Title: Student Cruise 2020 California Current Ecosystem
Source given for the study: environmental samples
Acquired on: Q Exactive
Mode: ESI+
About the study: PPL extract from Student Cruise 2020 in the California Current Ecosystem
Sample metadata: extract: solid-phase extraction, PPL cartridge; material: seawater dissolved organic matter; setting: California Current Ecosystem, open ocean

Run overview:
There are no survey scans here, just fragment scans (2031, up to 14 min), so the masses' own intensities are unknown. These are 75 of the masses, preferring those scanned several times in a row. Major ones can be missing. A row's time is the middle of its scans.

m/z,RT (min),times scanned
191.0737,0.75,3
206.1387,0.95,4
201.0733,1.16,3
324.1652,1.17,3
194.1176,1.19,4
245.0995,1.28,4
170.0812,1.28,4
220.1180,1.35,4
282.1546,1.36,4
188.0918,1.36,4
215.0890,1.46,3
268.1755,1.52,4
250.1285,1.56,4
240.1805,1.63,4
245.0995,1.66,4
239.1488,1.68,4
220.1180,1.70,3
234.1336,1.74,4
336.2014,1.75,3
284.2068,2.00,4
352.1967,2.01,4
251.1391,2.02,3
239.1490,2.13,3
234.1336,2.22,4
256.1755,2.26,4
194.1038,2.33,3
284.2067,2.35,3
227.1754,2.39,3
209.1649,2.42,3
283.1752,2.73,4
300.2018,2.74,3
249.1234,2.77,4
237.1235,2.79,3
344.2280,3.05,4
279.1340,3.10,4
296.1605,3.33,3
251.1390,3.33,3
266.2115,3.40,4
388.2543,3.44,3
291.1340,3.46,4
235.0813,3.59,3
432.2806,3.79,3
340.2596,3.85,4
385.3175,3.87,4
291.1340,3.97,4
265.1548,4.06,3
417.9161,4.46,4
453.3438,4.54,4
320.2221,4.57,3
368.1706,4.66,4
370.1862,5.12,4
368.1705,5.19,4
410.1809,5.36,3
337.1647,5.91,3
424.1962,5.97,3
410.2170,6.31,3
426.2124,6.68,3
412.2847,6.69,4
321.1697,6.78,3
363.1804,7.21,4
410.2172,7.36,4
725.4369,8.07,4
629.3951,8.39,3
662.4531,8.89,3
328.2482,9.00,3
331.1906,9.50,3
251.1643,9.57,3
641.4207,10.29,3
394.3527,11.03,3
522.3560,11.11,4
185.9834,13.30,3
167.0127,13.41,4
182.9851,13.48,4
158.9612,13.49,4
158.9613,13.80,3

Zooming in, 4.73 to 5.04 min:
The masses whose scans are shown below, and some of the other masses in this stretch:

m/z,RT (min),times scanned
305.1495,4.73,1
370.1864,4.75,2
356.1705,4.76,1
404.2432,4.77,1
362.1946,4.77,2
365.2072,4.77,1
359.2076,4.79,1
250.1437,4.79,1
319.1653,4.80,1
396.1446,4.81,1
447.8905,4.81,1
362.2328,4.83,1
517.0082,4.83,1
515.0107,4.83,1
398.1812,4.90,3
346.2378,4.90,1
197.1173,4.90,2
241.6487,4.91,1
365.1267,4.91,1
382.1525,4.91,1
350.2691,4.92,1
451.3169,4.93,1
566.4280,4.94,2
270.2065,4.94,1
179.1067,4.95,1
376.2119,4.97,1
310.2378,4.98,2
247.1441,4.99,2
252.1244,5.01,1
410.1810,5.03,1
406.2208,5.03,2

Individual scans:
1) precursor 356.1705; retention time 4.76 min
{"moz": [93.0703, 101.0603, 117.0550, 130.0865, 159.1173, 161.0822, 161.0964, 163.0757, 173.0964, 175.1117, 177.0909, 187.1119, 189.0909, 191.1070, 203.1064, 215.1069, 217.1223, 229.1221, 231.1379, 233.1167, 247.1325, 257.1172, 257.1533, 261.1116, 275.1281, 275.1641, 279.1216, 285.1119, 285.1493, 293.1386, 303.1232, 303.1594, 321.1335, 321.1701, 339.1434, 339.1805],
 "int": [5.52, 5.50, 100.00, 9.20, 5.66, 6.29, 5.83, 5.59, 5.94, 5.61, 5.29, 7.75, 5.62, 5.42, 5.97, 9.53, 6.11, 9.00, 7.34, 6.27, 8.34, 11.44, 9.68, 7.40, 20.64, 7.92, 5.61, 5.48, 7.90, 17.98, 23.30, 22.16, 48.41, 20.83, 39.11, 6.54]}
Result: Ion C17H26NO7+, likely [M+NH4]+ of C17H22O7; structure open. Estimated probability 0.96.
Assigned peaks:
  m/z 93.0703 C7H9+
  m/z 101.0603 C5H9O2+
  m/z 117.0550 C5H9O3+
  m/z 159.1173 C12H15+ (loss of C5H11NO7)
  m/z 161.0822 C7H13O4+ (loss of C10H13NO3)
  m/z 161.0964 C11H13O+ (loss of C6H13NO6)
  m/z 163.0757 C10H11O2+ (loss of C7H15NO5)
  m/z 173.0964 C12H13O+ (loss of C5H13NO6)
  m/z 175.1117 C12H15O+ (loss of C5H11NO6)
  m/z 177.0909 C11H13O2+ (loss of C6H13NO5)
  m/z 187.1119 C13H15O+ (loss of C4H11NO6)
  m/z 189.0909 C12H13O2+ (loss of C5H13NO5)
  m/z 191.1070 C12H15O2+ (loss of C5H11NO5)
  m/z 203.1064 C13H15O2+ (loss of C4H11NO5)
  m/z 215.1069 C14H15O2+
  m/z 217.1223 C14H17O2+ (loss of C3H9NO5)
  m/z 231.1379 C15H19O2+ (loss of C2H7NO5)
  m/z 257.1172 C16H17O3+
  m/z 275.1281 C16H19O4+
  m/z 293.1386 C16H21O5+ (loss of CH5NO2)
  m/z 303.1232 C17H19O5+ (loss of 2 H2O + NH3)
  m/z 321.1335 C17H21O6+ (loss of H2O + NH3)

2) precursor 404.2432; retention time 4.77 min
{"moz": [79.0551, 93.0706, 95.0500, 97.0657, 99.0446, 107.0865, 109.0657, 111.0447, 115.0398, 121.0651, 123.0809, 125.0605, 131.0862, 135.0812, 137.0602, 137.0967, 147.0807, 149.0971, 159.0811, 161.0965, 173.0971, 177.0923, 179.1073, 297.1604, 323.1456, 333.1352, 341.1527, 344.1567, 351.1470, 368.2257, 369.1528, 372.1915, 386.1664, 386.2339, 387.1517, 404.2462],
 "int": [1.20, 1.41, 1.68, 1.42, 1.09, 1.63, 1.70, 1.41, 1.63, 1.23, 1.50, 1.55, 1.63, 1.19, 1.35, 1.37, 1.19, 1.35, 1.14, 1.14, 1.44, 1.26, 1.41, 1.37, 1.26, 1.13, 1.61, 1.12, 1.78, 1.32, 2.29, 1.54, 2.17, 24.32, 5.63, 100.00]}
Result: Ion formula C23H34NO5+; adduct and structure open. Estimated probability 0.97.
Assigned peaks:
  m/z 79.0551 C6H7+
  m/z 93.0706 C7H9+
  m/z 95.0500 C6H7O+
  m/z 97.0657 C6H9O+
  m/z 99.0446 C5H7O2+
  m/z 107.0865 C8H11+
  m/z 109.0657 C7H9O+
  m/z 111.0447 C6H7O2+
  m/z 115.0398 C5H7O3+
  m/z 121.0651 C8H9O+
  m/z 123.0809 C8H11O+
  m/z 125.0605 C7H9O2+
  m/z 131.0862 C10H11+
  m/z 135.0812 C9H11O+
  m/z 137.0602 C8H9O2+
  m/z 137.0967 C9H13O+
  m/z 147.0807 C10H11O+
  m/z 149.0971 C10H13O+
  m/z 159.0811 C11H11O+
  m/z 161.0965 C11H13O+
  m/z 173.0971 C12H13O+
  m/z 177.0923 C11H13O2+
  m/z 179.1073 C11H15O2+
  m/z 386.2339 C23H32NO4+ (loss of H2O)
  m/z 404.2462 C23H34NO5+ precursor

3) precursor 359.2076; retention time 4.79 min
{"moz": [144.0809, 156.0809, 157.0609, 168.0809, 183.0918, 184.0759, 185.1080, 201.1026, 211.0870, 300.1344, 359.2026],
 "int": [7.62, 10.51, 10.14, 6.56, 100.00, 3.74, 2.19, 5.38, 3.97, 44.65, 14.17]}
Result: Neutral losses: C3H9N to 300.1344. Formula candidates: C19H27N4O3+, score 0.75. If right, neutral C19H26N4O3, [M+H]+. Under C19H27N4O3+: fragment formulas: 300.1344 C16H18N3O3+, 201.1026 C12H13N2O+, 183.0918 C12H11N2+, 168.0809 C12H10N+, 157.0609 C6H9N2O3+, 156.0809 C11H10N+, 144.0809 C10H10N+. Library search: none.

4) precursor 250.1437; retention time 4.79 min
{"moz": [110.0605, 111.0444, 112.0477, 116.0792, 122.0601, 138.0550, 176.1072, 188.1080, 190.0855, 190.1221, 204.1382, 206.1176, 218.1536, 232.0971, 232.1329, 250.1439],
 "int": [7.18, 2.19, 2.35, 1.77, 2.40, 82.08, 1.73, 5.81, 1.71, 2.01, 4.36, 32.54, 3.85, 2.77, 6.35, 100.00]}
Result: Ion formula C14H20NO3+; adduct and structure open. Estimated probability 0.99.
Assigned peaks:
  m/z 110.0605 C6H8NO+ (loss of C8H12O2)
  m/z 138.0550 C7H8NO2+ (loss of C7H12O)
  m/z 188.1080 C12H14NO+ (loss of C2H6O2)
  m/z 204.1382 C13H18NO+ (loss of CH2O2)
  m/z 206.1176 C12H16NO2+ (loss of C2H4O)
  m/z 250.1439 C14H20NO3+ precursor

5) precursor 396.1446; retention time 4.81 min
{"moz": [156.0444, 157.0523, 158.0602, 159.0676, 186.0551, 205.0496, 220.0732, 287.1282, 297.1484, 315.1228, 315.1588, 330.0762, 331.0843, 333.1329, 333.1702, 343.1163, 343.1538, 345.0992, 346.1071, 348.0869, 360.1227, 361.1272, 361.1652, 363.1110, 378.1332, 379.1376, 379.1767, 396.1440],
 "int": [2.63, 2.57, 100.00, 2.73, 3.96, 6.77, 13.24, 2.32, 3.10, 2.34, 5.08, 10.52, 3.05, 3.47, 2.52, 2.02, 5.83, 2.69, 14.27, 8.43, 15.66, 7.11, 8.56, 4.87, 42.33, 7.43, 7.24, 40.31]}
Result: Ion C22H22NO6+, likely [M+H]+ of C22H21NO6; structure open. Estimated probability 0.92.
Assigned peaks:
  m/z 158.0602 C10H8NO+
  m/z 205.0496 C11H9O4+ (loss of C11H13NO2)
  m/z 220.0732 C12H12O4+•
  m/z 330.0762 C20H12NO4+
  m/z 348.0869 C20H14NO5+
  m/z 396.1440 C22H22NO6+ precursor

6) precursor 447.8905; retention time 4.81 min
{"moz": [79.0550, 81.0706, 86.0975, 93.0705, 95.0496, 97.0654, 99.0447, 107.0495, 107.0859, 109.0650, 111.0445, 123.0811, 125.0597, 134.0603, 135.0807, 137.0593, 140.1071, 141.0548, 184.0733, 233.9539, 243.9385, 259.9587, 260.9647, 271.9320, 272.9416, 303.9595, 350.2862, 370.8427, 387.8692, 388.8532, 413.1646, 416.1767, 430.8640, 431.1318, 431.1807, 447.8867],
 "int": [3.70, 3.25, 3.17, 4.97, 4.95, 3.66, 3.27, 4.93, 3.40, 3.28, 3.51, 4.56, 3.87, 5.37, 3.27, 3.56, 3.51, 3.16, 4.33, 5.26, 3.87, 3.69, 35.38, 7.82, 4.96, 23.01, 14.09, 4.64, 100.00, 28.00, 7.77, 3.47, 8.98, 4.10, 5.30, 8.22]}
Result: Likely inorganic or metal-containing ion. Estimated probability 0.80.

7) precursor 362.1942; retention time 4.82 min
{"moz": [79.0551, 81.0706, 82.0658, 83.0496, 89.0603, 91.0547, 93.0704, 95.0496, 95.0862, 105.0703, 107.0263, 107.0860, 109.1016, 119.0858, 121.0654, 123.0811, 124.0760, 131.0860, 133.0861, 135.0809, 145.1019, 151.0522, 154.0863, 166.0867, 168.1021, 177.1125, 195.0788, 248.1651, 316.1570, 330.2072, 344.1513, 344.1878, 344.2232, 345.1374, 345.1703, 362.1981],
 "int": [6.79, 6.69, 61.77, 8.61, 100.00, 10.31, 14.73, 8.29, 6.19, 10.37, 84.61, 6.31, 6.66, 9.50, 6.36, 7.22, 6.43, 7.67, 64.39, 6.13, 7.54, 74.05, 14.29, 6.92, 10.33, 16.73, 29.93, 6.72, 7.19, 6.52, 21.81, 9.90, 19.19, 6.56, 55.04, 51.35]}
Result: Ion formula C14H33ClNO7+; adduct and structure open. Estimated probability 0.97.
Assigned peaks:
  m/z 79.0551 C6H7+
  m/z 81.0706 C6H9+
  m/z 83.0496 C5H7O+
  m/z 89.0603 C4H9O2+
  m/z 91.0547 C7H7+
  m/z 93.0704 C7H9+
  m/z 95.0496 C6H7O+
  m/z 95.0862 C7H11+
  m/z 105.0703 C8H9+
  m/z 107.0263 C4H8ClO+
  m/z 107.0860 C8H11+
  m/z 109.1016 C8H13+
  m/z 119.0858 C9H11+
  m/z 121.0654 C8H9O+
  m/z 123.0811 C8H11O+
  m/z 131.0860 C10H11+
  m/z 135.0809 C9H11O+
  m/z 145.1019 C11H13+
  m/z 151.0522 C6H12ClO2+
  m/z 154.0863 C8H12NO2+
  m/z 166.0867 C9H12NO2+
  m/z 168.1021 C9H14NO2+
  m/z 177.1125 C8H17O4+
  m/z 195.0788 C8H16ClO3+
  m/z 362.1981 C14H33ClNO7+ precursor

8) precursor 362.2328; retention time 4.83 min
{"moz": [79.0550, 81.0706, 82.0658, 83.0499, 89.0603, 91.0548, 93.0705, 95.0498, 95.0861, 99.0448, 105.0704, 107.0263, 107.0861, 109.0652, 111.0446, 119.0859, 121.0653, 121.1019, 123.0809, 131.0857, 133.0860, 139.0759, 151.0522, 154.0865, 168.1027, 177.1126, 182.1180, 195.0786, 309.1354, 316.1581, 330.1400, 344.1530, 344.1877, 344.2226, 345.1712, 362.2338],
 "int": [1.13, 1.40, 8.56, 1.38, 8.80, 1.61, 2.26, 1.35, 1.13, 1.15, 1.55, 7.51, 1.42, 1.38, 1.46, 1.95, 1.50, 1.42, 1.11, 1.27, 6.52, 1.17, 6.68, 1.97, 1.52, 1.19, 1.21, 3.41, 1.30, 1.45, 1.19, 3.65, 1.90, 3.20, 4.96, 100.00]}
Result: Ion formula C21H32NO4+; adduct and structure open. Estimated probability 0.94.
Assigned peaks:
  m/z 79.0550 C6H7+
  m/z 81.0706 C6H9+
  m/z 82.0658 C5H8N+
  m/z 83.0499 C5H7O+
  m/z 91.0548 C7H7+
  m/z 93.0705 C7H9+
  m/z 95.0498 C6H7O+
  m/z 95.0861 C7H11+
  m/z 99.0448 C5H7O2+
  m/z 105.0704 C8H9+
  m/z 107.0861 C8H11+
  m/z 109.0652 C7H9O+
  m/z 111.0446 C6H7O2+
  m/z 119.0859 C9H11+
  m/z 121.0653 C8H9O+
  m/z 121.1019 C9H13+
  m/z 123.0809 C8H11O+
  m/z 131.0857 C10H11+
  m/z 139.0759 C8H11O2+
  m/z 154.0865 C8H12NO2+
  m/z 168.1027 C9H14NO2+ (loss of C12H18O2)
  m/z 182.1180 C10H16NO2+ (loss of C11H16O2)
  m/z 344.2226 C21H30NO3+ (loss of H2O)
  m/z 362.2338 C21H32NO4+ precursor

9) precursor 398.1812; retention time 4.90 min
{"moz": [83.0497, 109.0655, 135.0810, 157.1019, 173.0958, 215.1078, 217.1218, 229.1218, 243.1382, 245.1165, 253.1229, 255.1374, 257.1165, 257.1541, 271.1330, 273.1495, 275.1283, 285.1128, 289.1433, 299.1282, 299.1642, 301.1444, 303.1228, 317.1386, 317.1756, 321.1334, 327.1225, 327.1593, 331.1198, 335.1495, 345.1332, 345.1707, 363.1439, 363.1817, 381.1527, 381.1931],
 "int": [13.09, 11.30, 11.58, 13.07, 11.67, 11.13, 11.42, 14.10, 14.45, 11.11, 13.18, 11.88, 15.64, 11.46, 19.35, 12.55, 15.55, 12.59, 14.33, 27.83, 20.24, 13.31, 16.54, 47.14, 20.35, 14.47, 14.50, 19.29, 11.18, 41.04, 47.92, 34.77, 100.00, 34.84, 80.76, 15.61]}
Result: Ion C19H28NO8+, likely [M+NH4]+ of C19H24O8; structure open. Estimated probability 0.97.
Assigned peaks:
  m/z 83.0497 C5H7O+
  m/z 109.0655 C7H9O+
  m/z 135.0810 C9H11O+
  m/z 157.1019 C12H13+
  m/z 173.0958 C12H13O+
  m/z 215.1078 C14H15O2+ (loss of C5H13NO6)
  m/z 243.1382 C16H19O2+ (loss of C3H9NO6)
  m/z 253.1229 C17H17O2+
  m/z 257.1541 C17H21O2+ (loss of C2H7NO6)
  m/z 271.1330 C17H19O3+
  m/z 273.1495 C17H21O3+ (loss of C2H7NO5)
  m/z 275.1283 C16H19O4+ (loss of C3H9NO4)
  m/z 285.1128 C17H17O4+
  m/z 299.1282 C18H19O4+
  m/z 301.1444 C18H21O4+
  m/z 303.1228 C17H19O5+
  m/z 317.1386 C18H21O5+
  m/z 321.1334 C17H21O6+ (loss of C2H7NO2)
  m/z 331.1198 C18H19O6+
  m/z 335.1495 C18H23O6+ (loss of CH5NO2)
  m/z 345.1332 C19H21O6+ (loss of 2 H2O + NH3)
  m/z 363.1439 C19H23O7+ (loss of H2O + NH3)

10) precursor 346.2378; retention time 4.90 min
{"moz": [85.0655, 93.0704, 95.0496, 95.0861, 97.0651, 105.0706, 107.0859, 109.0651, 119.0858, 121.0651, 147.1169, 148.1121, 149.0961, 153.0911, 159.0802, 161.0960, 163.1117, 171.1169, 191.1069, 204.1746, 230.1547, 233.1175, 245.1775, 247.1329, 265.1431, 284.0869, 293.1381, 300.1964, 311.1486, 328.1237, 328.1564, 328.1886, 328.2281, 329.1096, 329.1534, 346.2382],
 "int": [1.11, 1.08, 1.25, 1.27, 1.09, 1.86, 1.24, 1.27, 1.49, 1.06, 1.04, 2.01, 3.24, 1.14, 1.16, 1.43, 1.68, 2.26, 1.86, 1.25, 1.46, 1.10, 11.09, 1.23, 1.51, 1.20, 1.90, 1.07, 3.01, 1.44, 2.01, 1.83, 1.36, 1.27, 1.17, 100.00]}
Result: Ion formula C21H32NO3+; adduct and structure open. Estimated probability 0.99.
Assigned peaks:
  m/z 85.0655 C5H9O+
  m/z 93.0704 C7H9+
  m/z 95.0496 C6H7O+
  m/z 95.0861 C7H11+
  m/z 97.0651 C6H9O+
  m/z 105.0706 C8H9+
  m/z 107.0859 C8H11+
  m/z 109.0651 C7H9O+
  m/z 119.0858 C9H11+
  m/z 121.0651 C8H9O+
  m/z 147.1169 C11H15+ (loss of C10H17NO3)
  m/z 148.1121 C10H14N+ (loss of C11H18O3)
  m/z 149.0961 C10H13O+ (loss of C11H19NO2)
  m/z 153.0911 C9H13O2+ (loss of C12H19NO)
  m/z 159.0802 C11H11O+ (loss of C10H21NO2)
  m/z 161.0960 C11H13O+ (loss of C10H19NO2)
  m/z 163.1117 C11H15O+ (loss of C10H17NO2)
  m/z 171.1169 C13H15+ (loss of C8H17NO3)
  m/z 191.1069 C12H15O2+ (loss of C9H17NO)
  m/z 204.1746 C14H22N+ (loss of C7H10O3)
  m/z 230.1547 C15H20NO+ (loss of C6H12O2)
  m/z 233.1175 C14H17O3+ (loss of C7H15N)
  m/z 245.1775 C16H23NO+•
  m/z 247.1329 C15H19O3+ (loss of C6H13N)
  m/z 300.1964 C19H26NO2+ (loss of C2H6O)
  m/z 328.2281 C21H30NO2+ (loss of H2O)
  m/z 346.2382 C21H32NO3+ precursor

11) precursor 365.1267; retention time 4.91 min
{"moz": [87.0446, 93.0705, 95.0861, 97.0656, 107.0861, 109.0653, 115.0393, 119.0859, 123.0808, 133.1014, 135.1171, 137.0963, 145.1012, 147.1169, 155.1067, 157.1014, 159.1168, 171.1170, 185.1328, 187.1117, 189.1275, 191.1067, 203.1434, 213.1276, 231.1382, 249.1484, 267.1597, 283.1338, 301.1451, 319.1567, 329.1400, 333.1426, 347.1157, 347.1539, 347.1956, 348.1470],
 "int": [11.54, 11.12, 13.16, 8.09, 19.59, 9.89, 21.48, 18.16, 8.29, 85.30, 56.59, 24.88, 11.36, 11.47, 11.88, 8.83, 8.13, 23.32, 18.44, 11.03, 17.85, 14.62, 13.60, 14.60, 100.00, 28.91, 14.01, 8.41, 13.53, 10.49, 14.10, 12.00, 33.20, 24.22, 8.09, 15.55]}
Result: Tentative composition C15H25O8S+. Another ion of the same compound would help confirm this. Estimated probability 0.68.
Assigned peaks:
  m/z 87.0446 C4H7O2+
  m/z 93.0705 C7H9+
  m/z 95.0861 C7H11+
  m/z 97.0656 C6H9O+
  m/z 107.0861 C8H11+
  m/z 109.0653 C7H9O+
  m/z 115.0393 C5H7O3+
  m/z 119.0859 C9H11+
  m/z 123.0808 C8H11O+
  m/z 135.1171 C10H15+
  m/z 137.0963 C9H13O+
  m/z 145.1012 C11H13+
  m/z 147.1169 C11H15+
  m/z 155.1067 C9H15O2+
  m/z 157.1014 C12H13+
  m/z 159.1168 C12H15+
  m/z 171.1170 C13H15+
  m/z 185.1328 C14H17+
  m/z 187.1117 C13H15O+
  m/z 189.1275 C13H17O+
  m/z 191.1067 C12H15O2+
  m/z 203.1434 C14H19O+
  m/z 267.1597 C15H23O4+ (loss of H2O4S)

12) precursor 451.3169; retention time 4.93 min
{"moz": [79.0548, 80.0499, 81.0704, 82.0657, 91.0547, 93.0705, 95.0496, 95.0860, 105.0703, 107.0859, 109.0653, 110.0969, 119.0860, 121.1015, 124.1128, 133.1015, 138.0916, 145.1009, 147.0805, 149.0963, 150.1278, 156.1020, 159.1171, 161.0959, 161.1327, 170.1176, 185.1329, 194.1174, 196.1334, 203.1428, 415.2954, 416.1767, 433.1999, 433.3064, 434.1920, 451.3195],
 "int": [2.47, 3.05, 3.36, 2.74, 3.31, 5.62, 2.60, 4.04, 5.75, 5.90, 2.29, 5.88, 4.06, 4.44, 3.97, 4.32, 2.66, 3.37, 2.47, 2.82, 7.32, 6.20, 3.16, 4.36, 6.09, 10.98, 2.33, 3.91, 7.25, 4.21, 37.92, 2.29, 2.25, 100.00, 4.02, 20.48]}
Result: Ion formula C25H43N2O5+; adduct and structure open. Estimated probability 0.99.
Assigned peaks:
  m/z 93.0705 C7H9+
  m/z 95.0860 C7H11+
  m/z 105.0703 C8H9+
  m/z 107.0859 C8H11+
  m/z 110.0969 C7H12N+
  m/z 119.0860 C9H11+
  m/z 121.1015 C9H13+
  m/z 150.1278 C10H16N+
  m/z 156.1020 C8H14NO2+
  m/z 161.0959 C11H13O+
  m/z 161.1327 C12H17+
  m/z 170.1176 C9H16NO2+
  m/z 196.1334 C11H18NO2+
  m/z 203.1428 C14H19O+
  m/z 433.3064 C25H41N2O4+ (loss of H2O)
  m/z 451.3195 C25H43N2O5+ precursor

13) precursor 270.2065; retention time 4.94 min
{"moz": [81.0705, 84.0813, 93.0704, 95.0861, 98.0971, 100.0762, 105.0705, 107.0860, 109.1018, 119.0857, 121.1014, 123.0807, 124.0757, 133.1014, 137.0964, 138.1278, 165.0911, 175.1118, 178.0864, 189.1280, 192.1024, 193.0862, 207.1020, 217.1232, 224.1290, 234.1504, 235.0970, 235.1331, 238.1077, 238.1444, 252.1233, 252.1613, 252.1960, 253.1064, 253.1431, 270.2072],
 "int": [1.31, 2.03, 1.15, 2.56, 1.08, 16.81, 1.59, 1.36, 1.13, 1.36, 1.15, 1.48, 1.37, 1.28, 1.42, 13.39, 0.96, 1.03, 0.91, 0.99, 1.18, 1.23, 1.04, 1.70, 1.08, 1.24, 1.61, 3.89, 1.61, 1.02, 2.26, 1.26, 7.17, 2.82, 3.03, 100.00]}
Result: Ion formula C15H28NO3+; adduct and structure open. Estimated probability 0.91.
Assigned peaks:
  m/z 81.0705 C6H9+ (loss of C9H19NO3)
  m/z 84.0813 C5H10N+ (loss of C10H18O3)
  m/z 93.0704 C7H9+ (loss of C8H19NO3)
  m/z 95.0861 C7H11+ (loss of C8H17NO3)
  m/z 98.0971 C6H12N+ (loss of C9H16O3)
  m/z 100.0762 C5H10NO+ (loss of C10H18O2)
  m/z 105.0705 C8H9+
  m/z 107.0860 C8H11+ (loss of C7H17NO3)
  m/z 109.1018 C8H13+ (loss of C7H15NO3)
  m/z 119.0857 C9H11+
  m/z 121.1014 C9H13+ (loss of C6H15NO3)
  m/z 123.0807 C8H11O+ (loss of C7H17NO2)
  m/z 124.0757 C7H10NO+ (loss of C8H18O2)
  m/z 137.0964 C9H13O+ (loss of C6H15NO2)
  m/z 138.1278 C9H16N+ (loss of C6H12O3)
  m/z 175.1118 C12H15O+
  m/z 189.1280 C13H17O+
  m/z 252.1960 C15H26NO2+ (loss of H2O)
  m/z 270.2072 C15H28NO3+ precursor

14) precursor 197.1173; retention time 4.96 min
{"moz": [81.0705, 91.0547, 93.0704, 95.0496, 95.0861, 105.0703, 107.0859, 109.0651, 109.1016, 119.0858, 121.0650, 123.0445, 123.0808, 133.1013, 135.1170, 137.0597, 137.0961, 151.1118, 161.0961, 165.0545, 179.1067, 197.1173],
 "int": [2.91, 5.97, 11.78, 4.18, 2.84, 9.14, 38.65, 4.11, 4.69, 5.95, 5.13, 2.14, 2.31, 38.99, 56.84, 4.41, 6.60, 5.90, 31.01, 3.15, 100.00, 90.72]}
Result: Putatively Loliolide (C11H16O3, [M+H]+): O1C(=O)C=C2C(C)(C)CC(O)CC12C.
Assigned peaks:
  m/z 81.0705 C6H9+ (loss of C5H8O3)
  m/z 91.0547 C7H7+ (loss of C4H10O3)
  m/z 93.0704 C7H9+ (loss of C4H8O3)
  m/z 95.0496 C6H7O+ (loss of C5H10O2)
  m/z 95.0861 C7H11+ (loss of C4H6O3)
  m/z 105.0703 C8H9+ (loss of C3H8O3)
  m/z 107.0859 C8H11+ (loss of C3H6O3)
  m/z 109.0651 C7H9O+ (loss of C4H8O2)
  m/z 109.1016 C8H13+ (loss of C3H4O3)
  m/z 119.0858 C9H11+ (loss of C2H6O3)
  m/z 121.0650 C8H9O+ (loss of C3H8O2)
  m/z 123.0445 C7H7O2+ (loss of C4H10O)
  m/z 123.0808 C8H11O+ (loss of C3H6O2)
  m/z 135.1170 C10H15+ (loss of CH2O3)
  m/z 137.0597 C8H9O2+ (loss of C3H8O)
  m/z 137.0961 C9H13O+ (loss of C2H4O2)
  m/z 151.1118 C10H15O+ (loss of CH2O2)
  m/z 161.0961 C11H13O+ (loss of 2 H2O)
  m/z 179.1067 C11H15O2+ (loss of H2O)
  m/z 197.1173 C11H17O3+ precursor

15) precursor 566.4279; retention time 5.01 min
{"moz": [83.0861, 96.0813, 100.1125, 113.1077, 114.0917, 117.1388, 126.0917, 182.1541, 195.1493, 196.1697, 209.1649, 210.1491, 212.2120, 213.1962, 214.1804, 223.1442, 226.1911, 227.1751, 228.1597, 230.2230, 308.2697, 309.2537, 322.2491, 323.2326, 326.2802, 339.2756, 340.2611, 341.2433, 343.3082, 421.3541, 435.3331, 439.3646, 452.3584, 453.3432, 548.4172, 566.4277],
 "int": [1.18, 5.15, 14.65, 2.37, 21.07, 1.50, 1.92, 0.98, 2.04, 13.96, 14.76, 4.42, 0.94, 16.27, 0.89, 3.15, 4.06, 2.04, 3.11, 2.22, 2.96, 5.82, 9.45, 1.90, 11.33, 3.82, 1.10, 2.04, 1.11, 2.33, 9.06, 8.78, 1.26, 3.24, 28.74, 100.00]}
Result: Ion C30H56N5O5+, likely [M+H]+ of C30H55N5O5; structure open. Estimated probability 0.95.
Assigned peaks:
  m/z 83.0861 C6H11+
  m/z 96.0813 C6H10N+
  m/z 100.1125 C6H14N+
  m/z 113.1077 C6H13N2+
  m/z 114.0917 C6H12NO+
  m/z 117.1388 C6H17N2+
  m/z 126.0917 C7H12NO+
  m/z 195.1493 C11H19N2O+
  m/z 196.1697 C12H22NO+
  m/z 209.1649 C12H21N2O+
  m/z 210.1491 C12H20NO2+
  m/z 213.1962 C12H25N2O+
  m/z 223.1442 C12H19N2O2+
  m/z 228.1597 C12H22NO3+
  m/z 230.2230 C12H28N3O+
  m/z 308.2697 C18H34N3O+
  m/z 322.2491 C18H32N3O2+
  m/z 326.2802 C18H36N3O2+
  m/z 339.2756 C18H35N4O2+
  m/z 421.3541 C24H45N4O2+ (loss of C6H11NO3)
  m/z 435.3331 C24H43N4O3+ (loss of C6H13NO2)
  m/z 439.3646 C24H47N4O3+ (loss of C6H9NO2)
  m/z 548.4172 C30H54N5O4+ (loss of H2O)
  m/z 566.4277 C30H56N5O5+ precursor

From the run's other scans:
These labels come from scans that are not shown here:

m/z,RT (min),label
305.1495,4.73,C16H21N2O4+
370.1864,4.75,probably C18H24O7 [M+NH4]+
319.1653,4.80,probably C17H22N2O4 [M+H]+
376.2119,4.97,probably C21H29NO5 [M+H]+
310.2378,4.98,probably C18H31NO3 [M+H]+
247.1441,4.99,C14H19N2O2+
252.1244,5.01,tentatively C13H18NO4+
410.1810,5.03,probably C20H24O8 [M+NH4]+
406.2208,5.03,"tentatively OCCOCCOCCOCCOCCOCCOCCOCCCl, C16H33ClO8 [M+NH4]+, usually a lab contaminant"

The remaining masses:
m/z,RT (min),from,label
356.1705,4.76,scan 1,probably C17H22O7 [M+NH4]+
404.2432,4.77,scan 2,C23H34NO5+
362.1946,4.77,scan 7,C14H33ClNO7+
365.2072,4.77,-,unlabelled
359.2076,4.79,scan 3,unlabelled
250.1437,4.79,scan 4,C14H20NO3+
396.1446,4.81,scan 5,probably C22H21NO6 [M+H]+
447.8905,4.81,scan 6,probably an inorganic or metal-containing ion
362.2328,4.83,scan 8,C21H32NO4+
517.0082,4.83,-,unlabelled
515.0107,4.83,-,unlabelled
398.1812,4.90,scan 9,probably C19H24O8 [M+NH4]+
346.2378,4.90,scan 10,C21H32NO3+
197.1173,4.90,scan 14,"putatively Loliolide, C11H16O3 [M+H]+"
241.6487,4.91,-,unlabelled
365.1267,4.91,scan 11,tentatively C15H25O8S+
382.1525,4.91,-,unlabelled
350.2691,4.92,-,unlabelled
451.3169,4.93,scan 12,C25H43N2O5+
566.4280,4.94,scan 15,probably C30H55N5O5 [M+H]+
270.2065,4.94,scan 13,C15H28NO3+
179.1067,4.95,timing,probably [M+H-H2O]+ of the molecule that gives 197.1173 (putatively Loliolide)

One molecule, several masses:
- At 4.90 min, 2 masses probably come from one molecule, putatively Loliolide (C11H16O3): 197.1173 [M+H]+ and 179.1067 [M+H-H2O]+.